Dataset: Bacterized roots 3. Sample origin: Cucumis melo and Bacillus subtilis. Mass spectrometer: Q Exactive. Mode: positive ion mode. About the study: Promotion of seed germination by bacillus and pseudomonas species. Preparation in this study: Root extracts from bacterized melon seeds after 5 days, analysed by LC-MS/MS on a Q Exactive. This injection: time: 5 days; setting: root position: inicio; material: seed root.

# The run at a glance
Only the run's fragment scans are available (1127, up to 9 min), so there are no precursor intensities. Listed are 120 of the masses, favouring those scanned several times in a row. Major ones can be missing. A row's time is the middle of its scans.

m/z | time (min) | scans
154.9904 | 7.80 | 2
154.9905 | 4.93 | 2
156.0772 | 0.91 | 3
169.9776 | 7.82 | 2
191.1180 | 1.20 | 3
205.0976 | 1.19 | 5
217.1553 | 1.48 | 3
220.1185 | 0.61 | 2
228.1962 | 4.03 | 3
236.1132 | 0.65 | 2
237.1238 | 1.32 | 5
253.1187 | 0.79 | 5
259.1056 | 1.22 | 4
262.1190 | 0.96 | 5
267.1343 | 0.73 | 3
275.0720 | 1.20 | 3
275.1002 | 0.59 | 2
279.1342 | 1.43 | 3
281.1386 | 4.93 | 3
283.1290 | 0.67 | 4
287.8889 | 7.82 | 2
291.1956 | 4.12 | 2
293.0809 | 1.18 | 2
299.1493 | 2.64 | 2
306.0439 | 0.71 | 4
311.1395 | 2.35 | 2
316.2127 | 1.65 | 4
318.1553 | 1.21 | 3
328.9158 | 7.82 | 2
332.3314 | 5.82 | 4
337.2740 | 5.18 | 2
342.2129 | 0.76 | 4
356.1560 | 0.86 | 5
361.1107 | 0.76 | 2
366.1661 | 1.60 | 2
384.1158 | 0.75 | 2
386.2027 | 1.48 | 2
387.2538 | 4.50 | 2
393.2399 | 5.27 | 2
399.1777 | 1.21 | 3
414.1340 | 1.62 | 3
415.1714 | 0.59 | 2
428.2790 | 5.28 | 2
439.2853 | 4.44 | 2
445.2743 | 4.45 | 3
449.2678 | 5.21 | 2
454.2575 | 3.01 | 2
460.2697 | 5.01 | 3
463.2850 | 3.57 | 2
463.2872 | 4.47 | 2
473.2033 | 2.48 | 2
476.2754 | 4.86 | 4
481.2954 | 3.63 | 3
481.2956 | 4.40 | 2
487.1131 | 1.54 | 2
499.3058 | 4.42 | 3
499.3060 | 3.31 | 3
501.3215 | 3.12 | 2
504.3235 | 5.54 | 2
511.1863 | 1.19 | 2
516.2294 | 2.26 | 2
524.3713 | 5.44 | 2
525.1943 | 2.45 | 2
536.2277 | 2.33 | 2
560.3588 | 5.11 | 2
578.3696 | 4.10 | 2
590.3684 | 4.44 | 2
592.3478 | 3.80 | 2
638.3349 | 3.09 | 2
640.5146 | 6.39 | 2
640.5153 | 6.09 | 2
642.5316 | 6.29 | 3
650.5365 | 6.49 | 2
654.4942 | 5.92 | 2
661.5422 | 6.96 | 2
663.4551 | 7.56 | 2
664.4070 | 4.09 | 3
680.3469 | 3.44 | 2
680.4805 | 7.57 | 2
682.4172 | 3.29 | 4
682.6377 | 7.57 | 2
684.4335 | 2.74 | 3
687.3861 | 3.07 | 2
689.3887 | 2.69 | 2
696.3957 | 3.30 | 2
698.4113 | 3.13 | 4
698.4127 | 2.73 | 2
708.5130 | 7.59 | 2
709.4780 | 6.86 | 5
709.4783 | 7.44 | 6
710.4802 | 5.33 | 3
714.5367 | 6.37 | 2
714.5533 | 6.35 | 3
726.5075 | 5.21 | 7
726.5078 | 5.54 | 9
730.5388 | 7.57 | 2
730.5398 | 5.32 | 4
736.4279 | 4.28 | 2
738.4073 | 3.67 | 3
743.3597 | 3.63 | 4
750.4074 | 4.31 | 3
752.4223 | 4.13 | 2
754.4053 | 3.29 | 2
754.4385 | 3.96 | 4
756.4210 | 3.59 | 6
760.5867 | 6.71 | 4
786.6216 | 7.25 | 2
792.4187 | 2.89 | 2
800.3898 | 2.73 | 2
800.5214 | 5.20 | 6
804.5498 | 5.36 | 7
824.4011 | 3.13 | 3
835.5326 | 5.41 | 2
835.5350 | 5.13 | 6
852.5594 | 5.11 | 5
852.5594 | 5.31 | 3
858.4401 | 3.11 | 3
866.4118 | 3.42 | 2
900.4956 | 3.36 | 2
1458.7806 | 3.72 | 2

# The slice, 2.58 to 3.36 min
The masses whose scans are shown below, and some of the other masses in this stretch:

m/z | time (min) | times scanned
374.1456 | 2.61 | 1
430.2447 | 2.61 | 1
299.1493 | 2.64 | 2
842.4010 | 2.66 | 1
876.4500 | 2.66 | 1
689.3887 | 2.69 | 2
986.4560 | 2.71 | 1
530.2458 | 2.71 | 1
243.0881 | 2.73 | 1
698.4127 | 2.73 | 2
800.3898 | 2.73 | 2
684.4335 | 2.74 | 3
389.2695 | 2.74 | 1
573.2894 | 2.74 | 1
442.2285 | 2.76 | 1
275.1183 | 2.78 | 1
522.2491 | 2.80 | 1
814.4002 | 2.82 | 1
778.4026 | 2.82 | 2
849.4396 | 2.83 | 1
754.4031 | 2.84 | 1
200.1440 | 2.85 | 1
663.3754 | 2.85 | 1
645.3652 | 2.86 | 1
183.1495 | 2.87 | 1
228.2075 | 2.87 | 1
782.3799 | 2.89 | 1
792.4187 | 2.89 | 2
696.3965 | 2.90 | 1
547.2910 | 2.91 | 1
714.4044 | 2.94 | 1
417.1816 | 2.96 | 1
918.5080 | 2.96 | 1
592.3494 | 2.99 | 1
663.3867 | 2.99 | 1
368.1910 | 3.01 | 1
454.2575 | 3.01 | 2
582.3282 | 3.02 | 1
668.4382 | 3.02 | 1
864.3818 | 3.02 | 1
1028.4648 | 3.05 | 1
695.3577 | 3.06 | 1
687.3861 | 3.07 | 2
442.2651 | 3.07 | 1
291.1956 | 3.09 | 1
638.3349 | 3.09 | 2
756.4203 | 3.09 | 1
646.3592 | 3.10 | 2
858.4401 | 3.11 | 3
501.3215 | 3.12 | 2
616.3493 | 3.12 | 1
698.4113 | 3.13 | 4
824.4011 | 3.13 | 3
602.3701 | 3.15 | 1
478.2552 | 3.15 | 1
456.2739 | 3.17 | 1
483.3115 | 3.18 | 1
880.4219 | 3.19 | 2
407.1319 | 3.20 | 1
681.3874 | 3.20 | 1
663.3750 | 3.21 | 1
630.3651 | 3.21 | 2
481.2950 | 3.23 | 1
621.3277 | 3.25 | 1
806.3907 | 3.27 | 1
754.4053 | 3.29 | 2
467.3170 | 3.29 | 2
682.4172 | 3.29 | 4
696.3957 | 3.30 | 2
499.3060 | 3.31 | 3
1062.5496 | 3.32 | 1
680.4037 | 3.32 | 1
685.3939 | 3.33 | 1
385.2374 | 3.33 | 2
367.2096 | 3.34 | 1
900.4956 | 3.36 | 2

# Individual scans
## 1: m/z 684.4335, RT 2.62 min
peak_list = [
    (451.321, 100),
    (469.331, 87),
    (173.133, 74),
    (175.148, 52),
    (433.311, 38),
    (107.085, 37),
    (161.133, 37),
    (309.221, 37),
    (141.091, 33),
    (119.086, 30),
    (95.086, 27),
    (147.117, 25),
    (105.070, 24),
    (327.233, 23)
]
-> C36H62NO11+; most likely C36H58O11 as [M+NH4]+. No structure assigned.
Peaks:
  m/z 95.086 C7H11+
  m/z 105.070 C8H9+
  m/z 107.085 C8H11+
  m/z 119.086 C9H11+
  m/z 141.091 C8H13O2+
  m/z 147.117 C11H15+
  m/z 161.133 C12H17+
  m/z 173.133 C13H17+
  m/z 175.148 C13H19+
  m/z 309.221 C22H29O+
  m/z 327.233 C22H31O2+

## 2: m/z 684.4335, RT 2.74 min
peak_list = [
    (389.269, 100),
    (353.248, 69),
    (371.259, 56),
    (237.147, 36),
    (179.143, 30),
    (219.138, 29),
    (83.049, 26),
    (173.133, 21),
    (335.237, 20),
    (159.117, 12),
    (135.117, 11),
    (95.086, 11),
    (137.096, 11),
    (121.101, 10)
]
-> C36H62NO11+; most likely C36H58O11 as [M+NH4]+. No structure assigned.
Peaks:
  m/z 83.049 C5H7O+
  m/z 95.086 C7H11+
  m/z 121.101 C9H13+
  m/z 135.117 C10H15+
  m/z 137.096 C9H13O+
  m/z 159.117 C12H15+
  m/z 173.133 C13H17+
  m/z 179.143 C12H19O+
  m/z 219.138 C14H19O2+
  m/z 335.237 C24H31O+
  m/z 353.248 C24H33O2+
  m/z 371.259 C24H35O3+
  m/z 389.269 C24H37O4+

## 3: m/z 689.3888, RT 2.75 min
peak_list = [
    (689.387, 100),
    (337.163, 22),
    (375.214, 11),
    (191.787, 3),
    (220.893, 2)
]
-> Comes out with scan 1, and together they fit one molecule, C36H58O11, as [M+NH4]+ there and [M+Na]+ here. So this ion is probably C36H58NaO11+.
Peaks:
  m/z 337.163 C16H26NaO6+
  m/z 375.214 C20H32NaO5+
  m/z 689.387 precursor

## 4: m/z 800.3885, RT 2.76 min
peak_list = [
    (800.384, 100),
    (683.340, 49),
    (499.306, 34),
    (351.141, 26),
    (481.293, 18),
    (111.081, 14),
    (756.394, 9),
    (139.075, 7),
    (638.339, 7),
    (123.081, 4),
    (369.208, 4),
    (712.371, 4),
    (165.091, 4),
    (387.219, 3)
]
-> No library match. No formula scored well. Fragments with one fitting formula: 123.081 C8H11O+, 111.081 C7H11O+.

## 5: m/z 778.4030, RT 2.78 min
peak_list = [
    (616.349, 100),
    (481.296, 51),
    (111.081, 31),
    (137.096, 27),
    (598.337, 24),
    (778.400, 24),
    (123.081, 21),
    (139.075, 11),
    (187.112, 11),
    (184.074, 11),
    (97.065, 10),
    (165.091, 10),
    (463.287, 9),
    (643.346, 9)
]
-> Tentative composition C40H60NO14+.
Peaks:
  m/z 97.065 C6H9O+
  m/z 111.081 C7H11O+
  m/z 123.081 C8H11O+
  m/z 137.096 C9H13O+
  m/z 139.075 C8H11O2+
  m/z 165.091 C10H13O2+
  m/z 187.112 C13H15O+
  m/z 463.287 C30H39O4+
  m/z 481.296 C30H41O5+
  m/z 598.337 C34H48NO8+
  m/z 616.349 C34H50NO9+
  m/z 643.346 C36H51O10+
  m/z 778.400 precursor

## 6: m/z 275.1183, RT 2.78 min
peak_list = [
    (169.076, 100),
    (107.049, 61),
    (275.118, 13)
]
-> Tentative composition C18H15N2O+.
Peaks:
  m/z 107.049 C7H7O+
  m/z 169.076 C11H9N2+
  m/z 275.118 precursor

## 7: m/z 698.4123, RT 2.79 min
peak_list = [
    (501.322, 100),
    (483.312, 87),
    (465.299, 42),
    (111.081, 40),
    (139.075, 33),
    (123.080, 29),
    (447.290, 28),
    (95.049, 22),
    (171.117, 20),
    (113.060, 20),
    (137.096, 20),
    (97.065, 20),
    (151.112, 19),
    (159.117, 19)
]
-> Tentatively CC(C)(O)C=CC(=O)C(C)(O)C1C(O)CC2(C)C3CC=C4C(CC(OC5OC(CO)C(O)C(O)C5O)C(O)C4(C)C)C3(C)C(=O)CC12C or a related isomer (C36H56O12, [M+NH4]+). Class: Steroids and steroid derivatives.
Peaks:
  m/z 95.049 C6H7O+
  m/z 97.065 C6H9O+
  m/z 111.081 C7H11O+
  m/z 113.060 C6H9O2+
  m/z 123.080 C8H11O+
  m/z 137.096 C9H13O+
  m/z 139.075 C8H11O2+
  m/z 151.112 C10H15O+
  m/z 159.117 C12H15+
  m/z 171.117 C13H15+
  m/z 501.322 C30H45O6+

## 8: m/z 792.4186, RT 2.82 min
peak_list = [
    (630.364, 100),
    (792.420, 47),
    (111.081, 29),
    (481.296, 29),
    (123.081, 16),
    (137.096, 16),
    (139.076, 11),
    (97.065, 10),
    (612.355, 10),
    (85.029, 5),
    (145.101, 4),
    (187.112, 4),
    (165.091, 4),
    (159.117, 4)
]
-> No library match. No formula scored well. Precursor loses C6H10O5 to 630.364, C6H12O6 to 612.355. Fragments with one fitting formula: 139.076 C8H11O2+, 137.096 C9H13O+, 123.081 C8H11O+, 111.081 C7H11O+, 97.065 C6H9O+, 85.029 C4H5O2+.

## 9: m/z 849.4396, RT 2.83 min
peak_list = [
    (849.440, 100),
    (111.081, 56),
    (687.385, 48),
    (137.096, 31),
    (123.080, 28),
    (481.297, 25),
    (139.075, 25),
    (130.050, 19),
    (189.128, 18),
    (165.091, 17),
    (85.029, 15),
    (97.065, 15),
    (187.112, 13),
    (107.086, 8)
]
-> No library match. No formula scored well. Precursor loses C6H10O5 to 687.385. Fragments with one fitting formula: 165.091 C10H13O2+, 137.096 C9H13O+, 130.050 C5H8NO3+, 123.080 C8H11O+, 111.081 C7H11O+, 107.086 C8H11+, 97.065 C6H9O+, 85.029 C4H5O2+.

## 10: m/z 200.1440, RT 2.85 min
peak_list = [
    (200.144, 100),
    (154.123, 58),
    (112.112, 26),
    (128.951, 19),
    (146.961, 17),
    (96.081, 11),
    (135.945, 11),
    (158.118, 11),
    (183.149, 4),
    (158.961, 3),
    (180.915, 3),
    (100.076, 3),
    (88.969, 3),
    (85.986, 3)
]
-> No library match. No formula scored well. Fragments with one fitting formula: 96.081 C6H10N+.

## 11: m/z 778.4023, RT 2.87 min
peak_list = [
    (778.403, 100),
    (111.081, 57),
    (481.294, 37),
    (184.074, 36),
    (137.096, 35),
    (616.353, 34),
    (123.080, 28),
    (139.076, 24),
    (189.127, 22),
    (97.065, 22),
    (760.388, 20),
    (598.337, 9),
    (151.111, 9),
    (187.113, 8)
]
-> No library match. No formula scored well. Precursor loses C6H12O6 to 598.337. Fragments with one fitting formula: 137.096 C9H13O+, 123.080 C8H11O+, 111.081 C7H11O+, 97.065 C6H9O+.

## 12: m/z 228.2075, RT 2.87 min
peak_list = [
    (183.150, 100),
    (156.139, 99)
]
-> Tentative composition C12H26N3O+. A better scan would help confirm this.
Peaks:
  m/z 156.139 C9H18NO+
  m/z 183.150 C10H19N2O+

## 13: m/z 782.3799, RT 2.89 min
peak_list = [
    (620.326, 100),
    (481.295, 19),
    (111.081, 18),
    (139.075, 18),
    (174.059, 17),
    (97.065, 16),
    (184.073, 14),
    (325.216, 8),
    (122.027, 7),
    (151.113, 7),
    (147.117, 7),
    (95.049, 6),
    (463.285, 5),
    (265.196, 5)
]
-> C39H60NO13S+; most likely C39H59NO13S as [M+H]+. No structure assigned. Class: Steroids and steroid derivatives.
Peaks:
  m/z 95.049 C6H7O+
  m/z 97.065 C6H9O+
  m/z 111.081 C7H11O+
  m/z 122.027 C3H8NO2S+
  m/z 139.075 C8H11O2+
  m/z 147.117 C11H15+
  m/z 151.113 C10H15O+
  m/z 174.059 C7H12NO2S+
  m/z 265.196 C20H25+
  m/z 325.216 C22H29O2+
  m/z 463.285 C30H39O4+
  m/z 481.295 C30H41O5+
  m/z 620.326 C33H50NO8S+

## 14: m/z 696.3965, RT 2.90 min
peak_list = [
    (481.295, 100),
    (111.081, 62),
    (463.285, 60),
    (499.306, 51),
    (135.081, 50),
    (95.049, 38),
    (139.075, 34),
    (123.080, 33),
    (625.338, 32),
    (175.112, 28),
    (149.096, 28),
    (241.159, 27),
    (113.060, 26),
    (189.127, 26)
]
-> C36H58NO12+; most likely C36H54O12 as [M+NH4]+. No structure assigned. Class: Steroids and steroid derivatives.
Chance of each structure for C36H54O12 [M+NH4]+:
  arvenin III, CC(C)(O)C=CC(=O)C(C)(O)C1C(O)CC2(C)C3CC=C4C(CC(OC5OC(CO)C(O)C(O)C5O)C(=O)C4(C)C)C3(C)C(=O)CC12C 0.12
  none of these 0.88
Peaks:
  m/z 95.049 C6H7O+
  m/z 111.081 C7H11O+
  m/z 113.060 C6H9O2+
  m/z 123.080 C8H11O+
  m/z 135.081 C9H11O+
  m/z 139.075 C8H11O2+
  m/z 149.096 C10H13O+
  m/z 175.112 C12H15O+
  m/z 189.127 C13H17O+
  m/z 241.159 C17H21O+
  m/z 499.306 C30H43O6+
  m/z 625.338 C36H49O9+

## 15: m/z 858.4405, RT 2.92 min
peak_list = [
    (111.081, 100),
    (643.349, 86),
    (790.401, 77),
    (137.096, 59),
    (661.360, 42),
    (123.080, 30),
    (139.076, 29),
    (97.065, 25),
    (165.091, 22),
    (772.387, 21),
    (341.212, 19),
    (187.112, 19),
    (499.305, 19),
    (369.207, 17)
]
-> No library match. No formula scored well. Fragments with one fitting formula: 139.076 C8H11O2+, 137.096 C9H13O+, 111.081 C7H11O+, 97.065 C6H9O+.

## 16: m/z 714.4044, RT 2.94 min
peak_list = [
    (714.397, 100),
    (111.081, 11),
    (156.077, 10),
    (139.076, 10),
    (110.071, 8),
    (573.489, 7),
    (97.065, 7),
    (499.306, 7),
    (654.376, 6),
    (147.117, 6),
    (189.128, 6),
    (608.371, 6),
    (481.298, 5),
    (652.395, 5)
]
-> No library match. No formula scored well. Fragments with one fitting formula: 156.077 C6H10N3O2+, 147.117 C11H15+, 111.081 C7H11O+, 110.071 C5H8N3+, 97.065 C6H9O+. Possible markers: 110.071 (histidine immonium).

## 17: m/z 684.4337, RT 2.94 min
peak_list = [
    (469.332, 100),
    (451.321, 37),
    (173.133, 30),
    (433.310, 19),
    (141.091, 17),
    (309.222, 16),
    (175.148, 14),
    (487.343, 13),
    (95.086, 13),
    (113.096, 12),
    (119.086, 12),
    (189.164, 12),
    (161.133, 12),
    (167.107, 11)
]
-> C36H62NO11+; most likely C36H58O11 as [M+NH4]+. No structure assigned.
Peaks:
  m/z 95.086 C7H11+
  m/z 113.096 C7H13O+
  m/z 119.086 C9H11+
  m/z 141.091 C8H13O2+
  m/z 161.133 C12H17+
  m/z 167.107 C10H15O2+
  m/z 173.133 C13H17+
  m/z 175.148 C13H19+
  m/z 189.164 C14H21+
  m/z 309.222 C22H29O+
  m/z 487.343 C30H47O5+

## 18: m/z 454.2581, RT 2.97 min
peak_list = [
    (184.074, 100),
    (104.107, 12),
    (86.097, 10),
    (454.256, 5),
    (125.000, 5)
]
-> The ion is C20H41NO8P+. Class: Glycerophospholipids. A better scan would help confirm this.
Peaks:
  m/z 86.097 C5H12N+
  m/z 104.107 C5H14NO+
  m/z 125.000 C2H6O4P+
  m/z 184.074 C5H15NO4P+
  m/z 454.256 precursor

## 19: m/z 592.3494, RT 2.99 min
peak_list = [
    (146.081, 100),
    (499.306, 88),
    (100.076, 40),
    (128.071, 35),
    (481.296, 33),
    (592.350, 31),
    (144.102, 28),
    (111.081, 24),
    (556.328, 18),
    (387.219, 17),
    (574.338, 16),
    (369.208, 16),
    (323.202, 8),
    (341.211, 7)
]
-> Tentative composition C32H50NO9+.
Peaks:
  m/z 100.076 C5H10NO+
  m/z 111.081 C7H11O+
  m/z 128.071 C6H10NO2+
  m/z 144.102 C7H14NO2+
  m/z 146.081 C6H12NO3+
  m/z 323.202 C22H27O2+
  m/z 341.211 C22H29O3+
  m/z 387.219 C23H31O5+
  m/z 481.296 C30H41O5+
  m/z 499.306 C30H43O6+
  m/z 556.328 C32H46NO7+
  m/z 574.338 C32H48NO8+
  m/z 592.350 precursor

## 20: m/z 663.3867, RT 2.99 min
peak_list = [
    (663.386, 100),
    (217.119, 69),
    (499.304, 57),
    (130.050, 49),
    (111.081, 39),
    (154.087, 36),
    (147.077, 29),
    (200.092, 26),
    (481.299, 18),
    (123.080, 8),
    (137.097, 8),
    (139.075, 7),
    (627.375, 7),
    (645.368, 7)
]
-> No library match. Tentative formulas, best first: C35H55N2O10+ 0.18. Fragments with one fitting formula: 154.087 C8H12NO2+, 147.077 C5H11N2O3+, 137.097 C9H13O+, 130.050 C5H8NO3+, 111.081 C7H11O+.

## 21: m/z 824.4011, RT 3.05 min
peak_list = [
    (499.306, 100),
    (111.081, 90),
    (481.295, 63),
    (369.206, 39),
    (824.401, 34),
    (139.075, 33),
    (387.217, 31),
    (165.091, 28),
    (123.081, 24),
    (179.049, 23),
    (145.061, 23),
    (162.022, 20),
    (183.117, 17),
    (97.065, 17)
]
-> Tentative composition C40H62N3O13S+.
Peaks:
  m/z 97.065 C6H9O+
  m/z 111.081 C7H11O+
  m/z 123.081 C8H11O+
  m/z 139.075 C8H11O2+
  m/z 145.061 C5H9N2O3+
  m/z 162.022 C5H8NO3S+
  m/z 165.091 C10H13O2+
  m/z 183.117 C14H15+
  m/z 824.401 precursor

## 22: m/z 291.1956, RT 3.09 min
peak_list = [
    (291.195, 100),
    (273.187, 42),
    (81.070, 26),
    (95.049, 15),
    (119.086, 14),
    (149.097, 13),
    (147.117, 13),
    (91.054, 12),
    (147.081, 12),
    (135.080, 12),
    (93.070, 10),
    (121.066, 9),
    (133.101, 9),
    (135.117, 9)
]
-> The ion is C18H27O3+.
Peaks:
  m/z 81.070 C6H9+
  m/z 91.054 C7H7+
  m/z 93.070 C7H9+
  m/z 95.049 C6H7O+
  m/z 119.086 C9H11+
  m/z 121.066 C8H9O+
  m/z 133.101 C10H13+
  m/z 135.080 C9H11O+
  m/z 135.117 C10H15+
  m/z 147.081 C10H11O+
  m/z 147.117 C11H15+
  m/z 149.097 C10H13O+
  m/z 291.195 precursor

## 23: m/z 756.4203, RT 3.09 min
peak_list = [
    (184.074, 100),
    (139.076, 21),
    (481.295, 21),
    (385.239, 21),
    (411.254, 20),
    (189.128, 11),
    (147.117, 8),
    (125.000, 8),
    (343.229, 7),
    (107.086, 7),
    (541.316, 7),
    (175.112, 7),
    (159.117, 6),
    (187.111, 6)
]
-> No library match. Tentative formulas, best first: C42H59N3NaO8+ 0.13. Fragments with one fitting formula: 159.117 C12H15+, 147.117 C11H15+, 107.086 C8H11+.

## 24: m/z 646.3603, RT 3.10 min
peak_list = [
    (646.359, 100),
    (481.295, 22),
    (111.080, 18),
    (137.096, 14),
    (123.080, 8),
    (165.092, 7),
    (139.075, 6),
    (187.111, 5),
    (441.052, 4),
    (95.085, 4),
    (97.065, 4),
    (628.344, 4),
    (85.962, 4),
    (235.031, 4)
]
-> Tentative composition C35H52NO10+.
Peaks:
  m/z 95.085 C7H11+
  m/z 97.065 C6H9O+
  m/z 111.080 C7H11O+
  m/z 123.080 C8H11O+
  m/z 137.096 C9H13O+
  m/z 139.075 C8H11O2+
  m/z 165.092 C10H13O2+
  m/z 481.295 C30H41O5+
  m/z 646.359 precursor

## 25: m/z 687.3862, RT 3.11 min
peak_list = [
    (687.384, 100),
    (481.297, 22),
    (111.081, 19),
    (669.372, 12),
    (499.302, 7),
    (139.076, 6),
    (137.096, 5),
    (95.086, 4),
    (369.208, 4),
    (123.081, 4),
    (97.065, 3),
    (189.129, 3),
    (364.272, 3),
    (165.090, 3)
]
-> Tentative composition C37H55N2O10+. A better scan would help confirm this.
Peaks:
  m/z 95.086 C7H11+
  m/z 97.065 C6H9O+
  m/z 111.081 C7H11O+
  m/z 123.081 C8H11O+
  m/z 137.096 C9H13O+
  m/z 139.076 C8H11O2+
  m/z 364.272 C21H36N2O3+•
  m/z 369.208 C26H27NO+•
  m/z 481.297 C30H41O5+
  m/z 499.302 C25H43N2O8+
  m/z 687.384 precursor

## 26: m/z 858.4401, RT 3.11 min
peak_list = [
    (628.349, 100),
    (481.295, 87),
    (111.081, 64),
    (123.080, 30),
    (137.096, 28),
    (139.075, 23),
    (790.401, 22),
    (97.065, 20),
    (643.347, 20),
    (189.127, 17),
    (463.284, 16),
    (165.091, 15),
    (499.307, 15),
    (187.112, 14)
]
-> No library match. No formula scored well. Fragments with one fitting formula: 137.096 C9H13O+, 123.080 C8H11O+, 111.081 C7H11O+, 97.065 C6H9O+.

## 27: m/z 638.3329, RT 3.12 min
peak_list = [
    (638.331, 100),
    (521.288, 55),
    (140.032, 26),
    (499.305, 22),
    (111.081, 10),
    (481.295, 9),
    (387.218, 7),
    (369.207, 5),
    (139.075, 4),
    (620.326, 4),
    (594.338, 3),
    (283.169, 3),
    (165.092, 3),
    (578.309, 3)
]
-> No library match. Tentative formulas, best first: C36H48NO9+ 0.80. Under C36H48NO9+: assigned ions: 521.288 C32H41O6+, 499.305 C30H43O6+, 481.295 C30H41O5+, 387.218 C23H31O5+, 369.207 C23H29O4+, 283.169 C19H23O2+, 165.092 C10H13O2+, 139.075 C8H11O2+, 111.081 C7H11O+.

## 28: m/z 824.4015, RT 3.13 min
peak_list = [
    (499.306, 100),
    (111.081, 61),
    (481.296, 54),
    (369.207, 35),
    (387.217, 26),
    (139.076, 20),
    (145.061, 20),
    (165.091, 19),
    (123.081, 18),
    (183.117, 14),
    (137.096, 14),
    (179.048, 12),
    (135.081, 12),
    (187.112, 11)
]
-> Tentative composition C40H62N3O13S+.
Peaks:
  m/z 111.081 C7H11O+
  m/z 123.081 C8H11O+
  m/z 135.081 C9H11O+
  m/z 137.096 C9H13O+
  m/z 139.076 C8H11O2+
  m/z 145.061 C5H9N2O3+
  m/z 165.091 C10H13O2+
  m/z 183.117 C14H15+
  m/z 187.112 C13H15O+

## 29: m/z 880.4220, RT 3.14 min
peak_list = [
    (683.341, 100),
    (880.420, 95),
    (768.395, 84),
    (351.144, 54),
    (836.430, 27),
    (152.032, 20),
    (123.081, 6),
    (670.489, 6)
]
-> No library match. No formula scored well. Precursor loses CO2 to 836.430. Fragments with one fitting formula: 123.081 C8H11O+.

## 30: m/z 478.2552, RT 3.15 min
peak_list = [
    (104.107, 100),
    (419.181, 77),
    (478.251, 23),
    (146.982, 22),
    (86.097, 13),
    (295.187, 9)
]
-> A weak lead: LPC 12:0;O, C20H42NO8P, [M+Na]+.
Peaks:
  m/z 86.097 C5H12N+
  m/z 104.107 C5H14NO+
  m/z 146.982 C2H5NaO4P+
  m/z 295.187 C15H28NaO4+
  m/z 419.181 C17H33NaO8P+
  m/z 478.251 precursor

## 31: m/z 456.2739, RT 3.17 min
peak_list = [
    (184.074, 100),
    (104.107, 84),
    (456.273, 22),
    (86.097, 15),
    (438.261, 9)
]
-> Elutes with scan 30, and together they fit one molecule, C20H42NO8P, as [M+Na]+ there and [M+H]+ here. A weak lead: LPC 12:0;O, C20H42NO8P, [M+H]+.
Peaks:
  m/z 86.097 C5H12N+
  m/z 104.107 C5H14NO+
  m/z 184.074 C5H15NO4P+
  m/z 438.261 C20H41NO7P+
  m/z 456.273 precursor

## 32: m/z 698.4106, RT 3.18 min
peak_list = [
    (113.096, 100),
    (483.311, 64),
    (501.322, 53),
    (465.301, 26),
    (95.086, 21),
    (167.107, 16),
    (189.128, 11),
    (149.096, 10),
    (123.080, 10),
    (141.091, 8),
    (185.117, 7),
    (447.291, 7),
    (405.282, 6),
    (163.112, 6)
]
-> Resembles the [M+NH4]+ spectrum of Arvenin II (CC(=O)OC(C)(C)CCC(=O)C(C)(O)C1C(O)CC2(C)C3CC=C4C(CC(OC5OC(CO)C(O)C(O)C5O)C(=O)C4(C)C)C3(C)C(=O)CC12C, m/z 740.4216); the precursor differs by -C2H2O. That gives C36H56O12 ([M+NH4]+). Treat the relationship as a lead only.
Peaks:
  m/z 95.086 C7H11+
  m/z 113.096 C7H13O+
  m/z 123.080 C8H11O+
  m/z 149.096 C10H13O+
  m/z 163.112 C11H15O+
  m/z 167.107 C10H15O2+
  m/z 185.117 C10H17O3+
  m/z 189.128 C13H17O+
  m/z 501.322 C30H45O6+

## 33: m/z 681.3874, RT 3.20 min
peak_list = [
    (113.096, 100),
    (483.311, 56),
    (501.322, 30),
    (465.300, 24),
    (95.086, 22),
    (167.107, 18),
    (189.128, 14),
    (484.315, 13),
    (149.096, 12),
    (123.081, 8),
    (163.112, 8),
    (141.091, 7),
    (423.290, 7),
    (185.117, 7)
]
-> Appears at about the same time as scan 32, and the two masses fit one molecule, C36H56O12, as [M+NH4]+ there and [M+H]+ here. Tentatively CC(C)(O)CCC(=O)C(C)(O)C1C(O)CC2(C)C3CC=C4C(CC(OC5OC(CO)C(O)C(O)C5O)C(=O)C4(C)C)C3(C)C(=O)CC12C or a related isomer (C36H56O12, [M+H]+). Class: Steroids and steroid derivatives.
Peaks:
  m/z 95.086 C7H11+
  m/z 113.096 C7H13O+
  m/z 123.081 C8H11O+
  m/z 141.091 C8H13O2+
  m/z 149.096 C10H13O+
  m/z 163.112 C11H15O+
  m/z 167.107 C10H15O2+
  m/z 185.117 C10H17O3+
  m/z 189.128 C13H17O+
  m/z 423.290 C28H39O3+
  m/z 483.311 C30H43O5+
  m/z 501.322 C30H45O6+

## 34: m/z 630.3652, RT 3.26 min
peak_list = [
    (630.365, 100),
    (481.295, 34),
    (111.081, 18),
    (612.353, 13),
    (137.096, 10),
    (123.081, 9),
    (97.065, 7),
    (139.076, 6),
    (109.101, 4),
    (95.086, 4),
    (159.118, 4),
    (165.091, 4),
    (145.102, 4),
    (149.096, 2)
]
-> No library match. Tentative formulas, best first: C35H52NO9+ 0.88. Under C35H52NO9+: assigned ions: 612.353 C35H50NO8+, 481.295 C30H41O5+, 165.091 C10H13O2+, 159.118 C12H15+, 149.096 C10H13O+, 145.102 C11H13+, 139.076 C8H11O2+, 137.096 C9H13O+, 123.081 C8H11O+, 111.081 C7H11O+, 109.101 C8H13+, 97.065 C6H9O+, 95.086 C7H11+. Precursor loses H2O to 612.353.

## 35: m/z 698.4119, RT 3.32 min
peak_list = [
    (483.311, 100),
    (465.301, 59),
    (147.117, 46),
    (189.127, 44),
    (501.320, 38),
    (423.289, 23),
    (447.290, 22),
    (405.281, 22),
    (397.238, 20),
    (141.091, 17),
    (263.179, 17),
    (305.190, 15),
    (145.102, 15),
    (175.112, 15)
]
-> Comes out with scan 33, and together they fit one molecule, C36H56O12, as [M+H]+ there and [M+NH4]+ here. That would make the ion C36H60NO12+.
Peaks:
  m/z 141.091 C8H13O2+
  m/z 145.102 C11H13+
  m/z 147.117 C11H15+
  m/z 175.112 C12H15O+
  m/z 189.127 C13H17O+
  m/z 263.179 C20H23+
  m/z 305.190 C22H25O+
  m/z 501.320 C30H45O6+

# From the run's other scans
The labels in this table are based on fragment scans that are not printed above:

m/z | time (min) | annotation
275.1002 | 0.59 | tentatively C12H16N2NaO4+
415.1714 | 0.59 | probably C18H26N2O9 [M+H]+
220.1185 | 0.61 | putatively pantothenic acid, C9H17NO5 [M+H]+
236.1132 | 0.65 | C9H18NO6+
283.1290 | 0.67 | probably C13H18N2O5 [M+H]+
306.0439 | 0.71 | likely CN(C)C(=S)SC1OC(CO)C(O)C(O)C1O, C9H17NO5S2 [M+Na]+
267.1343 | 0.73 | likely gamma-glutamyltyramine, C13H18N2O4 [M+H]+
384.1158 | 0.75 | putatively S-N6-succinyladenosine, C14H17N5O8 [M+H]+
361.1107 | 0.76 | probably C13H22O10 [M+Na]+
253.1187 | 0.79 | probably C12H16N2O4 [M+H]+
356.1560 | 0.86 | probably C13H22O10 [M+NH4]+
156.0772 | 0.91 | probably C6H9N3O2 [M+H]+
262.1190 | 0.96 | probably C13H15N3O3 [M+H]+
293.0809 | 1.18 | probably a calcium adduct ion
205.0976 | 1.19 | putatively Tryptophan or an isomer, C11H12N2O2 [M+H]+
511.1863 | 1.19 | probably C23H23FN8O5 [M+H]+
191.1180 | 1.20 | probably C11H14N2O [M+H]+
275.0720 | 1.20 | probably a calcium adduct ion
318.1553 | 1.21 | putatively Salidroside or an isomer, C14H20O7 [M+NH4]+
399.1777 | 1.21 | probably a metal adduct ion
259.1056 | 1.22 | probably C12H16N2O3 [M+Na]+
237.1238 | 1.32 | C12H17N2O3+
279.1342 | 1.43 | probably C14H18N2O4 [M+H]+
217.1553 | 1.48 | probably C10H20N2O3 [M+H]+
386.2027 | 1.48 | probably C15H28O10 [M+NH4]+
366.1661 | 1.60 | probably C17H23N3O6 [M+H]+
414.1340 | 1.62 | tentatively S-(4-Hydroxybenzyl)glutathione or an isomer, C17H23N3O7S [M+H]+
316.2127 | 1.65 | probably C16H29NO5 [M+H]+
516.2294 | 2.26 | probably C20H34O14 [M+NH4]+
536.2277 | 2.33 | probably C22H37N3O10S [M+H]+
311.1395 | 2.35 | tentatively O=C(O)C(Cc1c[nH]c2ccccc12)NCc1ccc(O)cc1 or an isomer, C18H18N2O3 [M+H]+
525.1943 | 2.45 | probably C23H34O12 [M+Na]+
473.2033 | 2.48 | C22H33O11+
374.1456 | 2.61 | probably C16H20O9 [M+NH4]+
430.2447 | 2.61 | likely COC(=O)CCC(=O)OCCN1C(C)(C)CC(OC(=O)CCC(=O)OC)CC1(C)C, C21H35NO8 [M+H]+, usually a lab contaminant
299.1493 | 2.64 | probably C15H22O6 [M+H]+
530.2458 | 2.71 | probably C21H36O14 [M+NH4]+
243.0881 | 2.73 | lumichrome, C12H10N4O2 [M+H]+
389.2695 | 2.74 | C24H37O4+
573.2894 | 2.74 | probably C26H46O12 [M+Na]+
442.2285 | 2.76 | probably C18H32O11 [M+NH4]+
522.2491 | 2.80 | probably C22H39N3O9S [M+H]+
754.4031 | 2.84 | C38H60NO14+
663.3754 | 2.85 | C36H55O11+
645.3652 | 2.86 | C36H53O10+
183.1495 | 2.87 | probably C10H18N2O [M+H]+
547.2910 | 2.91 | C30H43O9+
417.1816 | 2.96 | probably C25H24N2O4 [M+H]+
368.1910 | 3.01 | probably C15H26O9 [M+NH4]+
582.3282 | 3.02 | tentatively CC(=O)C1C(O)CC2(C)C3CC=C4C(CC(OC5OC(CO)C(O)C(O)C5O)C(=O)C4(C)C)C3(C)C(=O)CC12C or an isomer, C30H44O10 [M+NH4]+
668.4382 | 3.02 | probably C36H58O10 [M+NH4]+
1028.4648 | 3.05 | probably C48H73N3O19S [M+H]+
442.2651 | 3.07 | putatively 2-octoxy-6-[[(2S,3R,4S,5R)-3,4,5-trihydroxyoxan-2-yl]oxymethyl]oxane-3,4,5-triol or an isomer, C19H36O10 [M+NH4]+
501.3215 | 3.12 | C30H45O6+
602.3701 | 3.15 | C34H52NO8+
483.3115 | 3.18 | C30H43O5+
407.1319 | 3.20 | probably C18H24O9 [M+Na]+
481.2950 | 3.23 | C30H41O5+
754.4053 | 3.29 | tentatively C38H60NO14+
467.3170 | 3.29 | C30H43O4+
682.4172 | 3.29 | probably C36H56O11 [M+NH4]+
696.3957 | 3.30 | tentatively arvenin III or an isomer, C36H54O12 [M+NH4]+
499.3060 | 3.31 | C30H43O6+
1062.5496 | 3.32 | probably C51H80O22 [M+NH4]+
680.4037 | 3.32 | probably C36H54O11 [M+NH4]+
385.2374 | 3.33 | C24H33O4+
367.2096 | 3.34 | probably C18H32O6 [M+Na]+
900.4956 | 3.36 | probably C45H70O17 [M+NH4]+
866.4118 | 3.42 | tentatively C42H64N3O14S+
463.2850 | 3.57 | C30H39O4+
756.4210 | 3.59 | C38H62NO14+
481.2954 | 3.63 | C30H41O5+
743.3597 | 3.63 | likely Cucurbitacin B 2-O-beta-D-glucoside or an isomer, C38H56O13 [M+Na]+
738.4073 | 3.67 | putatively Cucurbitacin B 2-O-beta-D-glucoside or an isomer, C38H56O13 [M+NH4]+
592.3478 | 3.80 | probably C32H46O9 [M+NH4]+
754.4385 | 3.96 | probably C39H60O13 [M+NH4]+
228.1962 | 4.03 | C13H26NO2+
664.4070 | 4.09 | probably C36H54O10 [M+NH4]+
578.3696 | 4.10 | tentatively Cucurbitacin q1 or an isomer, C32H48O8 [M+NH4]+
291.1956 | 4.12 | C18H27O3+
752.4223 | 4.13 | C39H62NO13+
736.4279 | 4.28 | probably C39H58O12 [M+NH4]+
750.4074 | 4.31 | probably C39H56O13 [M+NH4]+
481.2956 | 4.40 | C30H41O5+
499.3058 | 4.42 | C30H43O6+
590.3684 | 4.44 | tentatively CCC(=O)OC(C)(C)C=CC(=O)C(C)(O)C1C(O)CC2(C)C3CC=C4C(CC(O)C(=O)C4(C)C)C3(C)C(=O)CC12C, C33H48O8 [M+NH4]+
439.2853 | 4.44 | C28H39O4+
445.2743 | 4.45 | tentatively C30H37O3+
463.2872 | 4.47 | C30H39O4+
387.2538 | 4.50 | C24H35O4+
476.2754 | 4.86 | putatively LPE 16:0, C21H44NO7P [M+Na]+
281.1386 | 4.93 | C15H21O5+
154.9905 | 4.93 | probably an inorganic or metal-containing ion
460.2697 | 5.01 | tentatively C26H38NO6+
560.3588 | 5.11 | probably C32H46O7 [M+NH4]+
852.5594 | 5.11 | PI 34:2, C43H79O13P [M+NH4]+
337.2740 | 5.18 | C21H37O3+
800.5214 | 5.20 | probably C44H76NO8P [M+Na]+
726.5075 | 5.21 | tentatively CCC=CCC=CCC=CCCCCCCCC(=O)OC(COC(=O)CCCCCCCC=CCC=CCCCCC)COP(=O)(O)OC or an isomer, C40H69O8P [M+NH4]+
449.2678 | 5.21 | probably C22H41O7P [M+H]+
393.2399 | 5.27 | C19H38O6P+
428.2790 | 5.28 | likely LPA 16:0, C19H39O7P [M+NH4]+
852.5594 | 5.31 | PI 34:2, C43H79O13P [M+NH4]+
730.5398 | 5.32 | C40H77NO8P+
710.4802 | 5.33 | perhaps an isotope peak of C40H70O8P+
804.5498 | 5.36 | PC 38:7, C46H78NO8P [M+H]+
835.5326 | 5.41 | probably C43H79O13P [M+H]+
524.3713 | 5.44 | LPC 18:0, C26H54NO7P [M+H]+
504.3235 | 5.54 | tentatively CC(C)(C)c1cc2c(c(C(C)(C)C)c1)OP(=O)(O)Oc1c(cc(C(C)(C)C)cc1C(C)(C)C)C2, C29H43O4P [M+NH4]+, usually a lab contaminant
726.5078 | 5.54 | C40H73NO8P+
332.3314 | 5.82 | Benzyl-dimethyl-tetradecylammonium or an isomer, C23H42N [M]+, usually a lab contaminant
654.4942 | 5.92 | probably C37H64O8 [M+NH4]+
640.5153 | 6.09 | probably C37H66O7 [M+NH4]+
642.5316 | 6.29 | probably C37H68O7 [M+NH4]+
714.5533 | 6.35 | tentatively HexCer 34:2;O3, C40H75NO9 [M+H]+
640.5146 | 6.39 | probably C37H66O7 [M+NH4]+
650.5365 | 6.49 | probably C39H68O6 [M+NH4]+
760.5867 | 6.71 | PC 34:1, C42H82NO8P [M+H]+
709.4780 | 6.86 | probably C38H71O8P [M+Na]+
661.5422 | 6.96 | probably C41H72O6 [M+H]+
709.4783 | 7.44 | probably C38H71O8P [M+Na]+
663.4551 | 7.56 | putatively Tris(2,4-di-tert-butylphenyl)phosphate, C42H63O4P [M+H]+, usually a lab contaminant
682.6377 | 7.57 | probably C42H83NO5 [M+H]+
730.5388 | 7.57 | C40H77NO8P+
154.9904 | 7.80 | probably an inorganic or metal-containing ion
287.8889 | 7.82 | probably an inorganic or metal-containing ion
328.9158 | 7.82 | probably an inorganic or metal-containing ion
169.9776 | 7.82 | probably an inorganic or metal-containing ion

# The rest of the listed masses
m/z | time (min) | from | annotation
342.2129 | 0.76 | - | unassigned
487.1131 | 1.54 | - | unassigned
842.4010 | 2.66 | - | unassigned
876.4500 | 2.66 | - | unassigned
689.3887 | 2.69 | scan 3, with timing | probably [M+Na]+ of the molecule that gives 684.4335 (C36H58O11)
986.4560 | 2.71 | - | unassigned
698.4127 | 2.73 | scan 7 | tentatively CC(C)(O)C=CC(=O)C(C)(O)C1C(O)CC2(C)C3CC=C4C(CC(OC5OC(CO)C(O)C(O)C5O)C(O)C4(C)C)C3(C)C(=O)CC12C or an isomer, C36H56O12 [M+NH4]+
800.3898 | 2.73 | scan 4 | unassigned
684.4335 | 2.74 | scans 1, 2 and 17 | probably C36H58O11 [M+NH4]+
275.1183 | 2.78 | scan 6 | tentatively C18H15N2O+
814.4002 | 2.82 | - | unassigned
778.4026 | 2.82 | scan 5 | tentatively C40H60NO14+
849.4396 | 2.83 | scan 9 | unassigned
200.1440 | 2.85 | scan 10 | unassigned
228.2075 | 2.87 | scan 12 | tentatively C12H26N3O+
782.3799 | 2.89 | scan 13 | probably C39H59NO13S [M+H]+
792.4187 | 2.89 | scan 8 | unassigned
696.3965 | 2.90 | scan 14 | probably C36H54O12 [M+NH4]+
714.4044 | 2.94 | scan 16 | unassigned
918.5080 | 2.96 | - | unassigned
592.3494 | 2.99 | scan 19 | tentatively C32H50NO9+
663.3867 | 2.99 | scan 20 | unassigned
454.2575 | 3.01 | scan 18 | probably C20H41NO8P+
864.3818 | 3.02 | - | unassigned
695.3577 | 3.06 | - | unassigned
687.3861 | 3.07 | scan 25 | tentatively C37H55N2O10+
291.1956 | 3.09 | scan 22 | C18H27O3+
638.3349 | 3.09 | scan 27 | unassigned
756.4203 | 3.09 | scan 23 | unassigned
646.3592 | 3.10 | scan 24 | tentatively C35H52NO10+
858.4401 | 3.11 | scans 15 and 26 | unassigned
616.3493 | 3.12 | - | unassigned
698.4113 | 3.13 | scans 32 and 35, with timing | probably [M+NH4]+ of the molecule that gives 681.3874 (C36H56O12)
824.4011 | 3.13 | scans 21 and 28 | tentatively C40H62N3O13S+
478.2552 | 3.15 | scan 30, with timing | probably [M+Na]+ of the molecule that gives 456.2739 (tentatively LPC 12:0;O)
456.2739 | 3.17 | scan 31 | tentatively LPC 12:0;O, C20H42NO8P [M+H]+
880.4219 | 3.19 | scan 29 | unassigned
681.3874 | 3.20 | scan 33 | tentatively CC(C)(O)CCC(=O)C(C)(O)C1C(O)CC2(C)C3CC=C4C(CC(OC5OC(CO)C(O)C(O)C5O)C(=O)C4(C)C)C3(C)C(=O)CC12C or an isomer, C36H56O12 [M+H]+
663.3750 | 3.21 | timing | probably [M+H-H2O]+ of the molecule that gives 681.3874 (C36H56O12)
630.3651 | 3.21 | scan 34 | unassigned
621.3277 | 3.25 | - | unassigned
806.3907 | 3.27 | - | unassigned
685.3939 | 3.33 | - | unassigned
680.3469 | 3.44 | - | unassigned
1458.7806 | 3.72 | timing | probably [2M+NH4]+ of the molecule that gives 738.4073 (putatively Cucurbitacin B 2-O-beta-D-glucoside or an isomer)
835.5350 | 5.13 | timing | probably [M+H]+ of the molecule that gives 852.5594 (PI 34:2)
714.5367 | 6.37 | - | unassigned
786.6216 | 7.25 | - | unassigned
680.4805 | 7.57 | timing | probably [M+NH4]+ of the molecule that gives 663.4551 (putatively Tris(2,4-di-tert-butylphenyl)phosphate), usually a lab contaminant
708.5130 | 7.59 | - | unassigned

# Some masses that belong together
- At 2.74 min, 2 masses probably come from one molecule, C36H58O11: 684.4335 [M+NH4]+ and 689.3887 [M+Na]+.
- At 3.17 min, 2 masses probably come from one molecule, tentatively LPC 12:0;O (C20H42NO8P): 456.2739 [M+H]+ and 478.2552 [M+Na]+.
- At 3.20 min, 3 masses probably come from one molecule, tentatively CC(C)(O)CCC(=O)C(C)(O)C1C(O)CC2(C)C3CC=C4C(CC(OC5OC(CO)C(O)C(O)C5O)C(=O)C4(C)C)C3(C)C(=O)CC12C or an isomer (C36H56O12): 681.3874 [M+H]+, 698.4113 [M+NH4]+ and 663.3750 [M+H-H2O]+.
- At 3.67 min, 2 masses probably come from one molecule, putatively Cucurbitacin B 2-O-beta-D-glucoside or an isomer (C38H56O13): 738.4073 [M+NH4]+ and 1458.7806 [2M+NH4]+.
- At 5.11 min, 2 masses probably come from one molecule, PI 34:2 (C43H79O13P): 852.5594 [M+NH4]+ and 835.5350 [M+H]+.
- At 7.56 min, 2 masses probably come from one molecule, putatively Tris(2,4-di-tert-butylphenyl)phosphate (C42H63O4P), usually a lab contaminant: 663.4551 [M+H]+ and 680.4805 [M+NH4]+.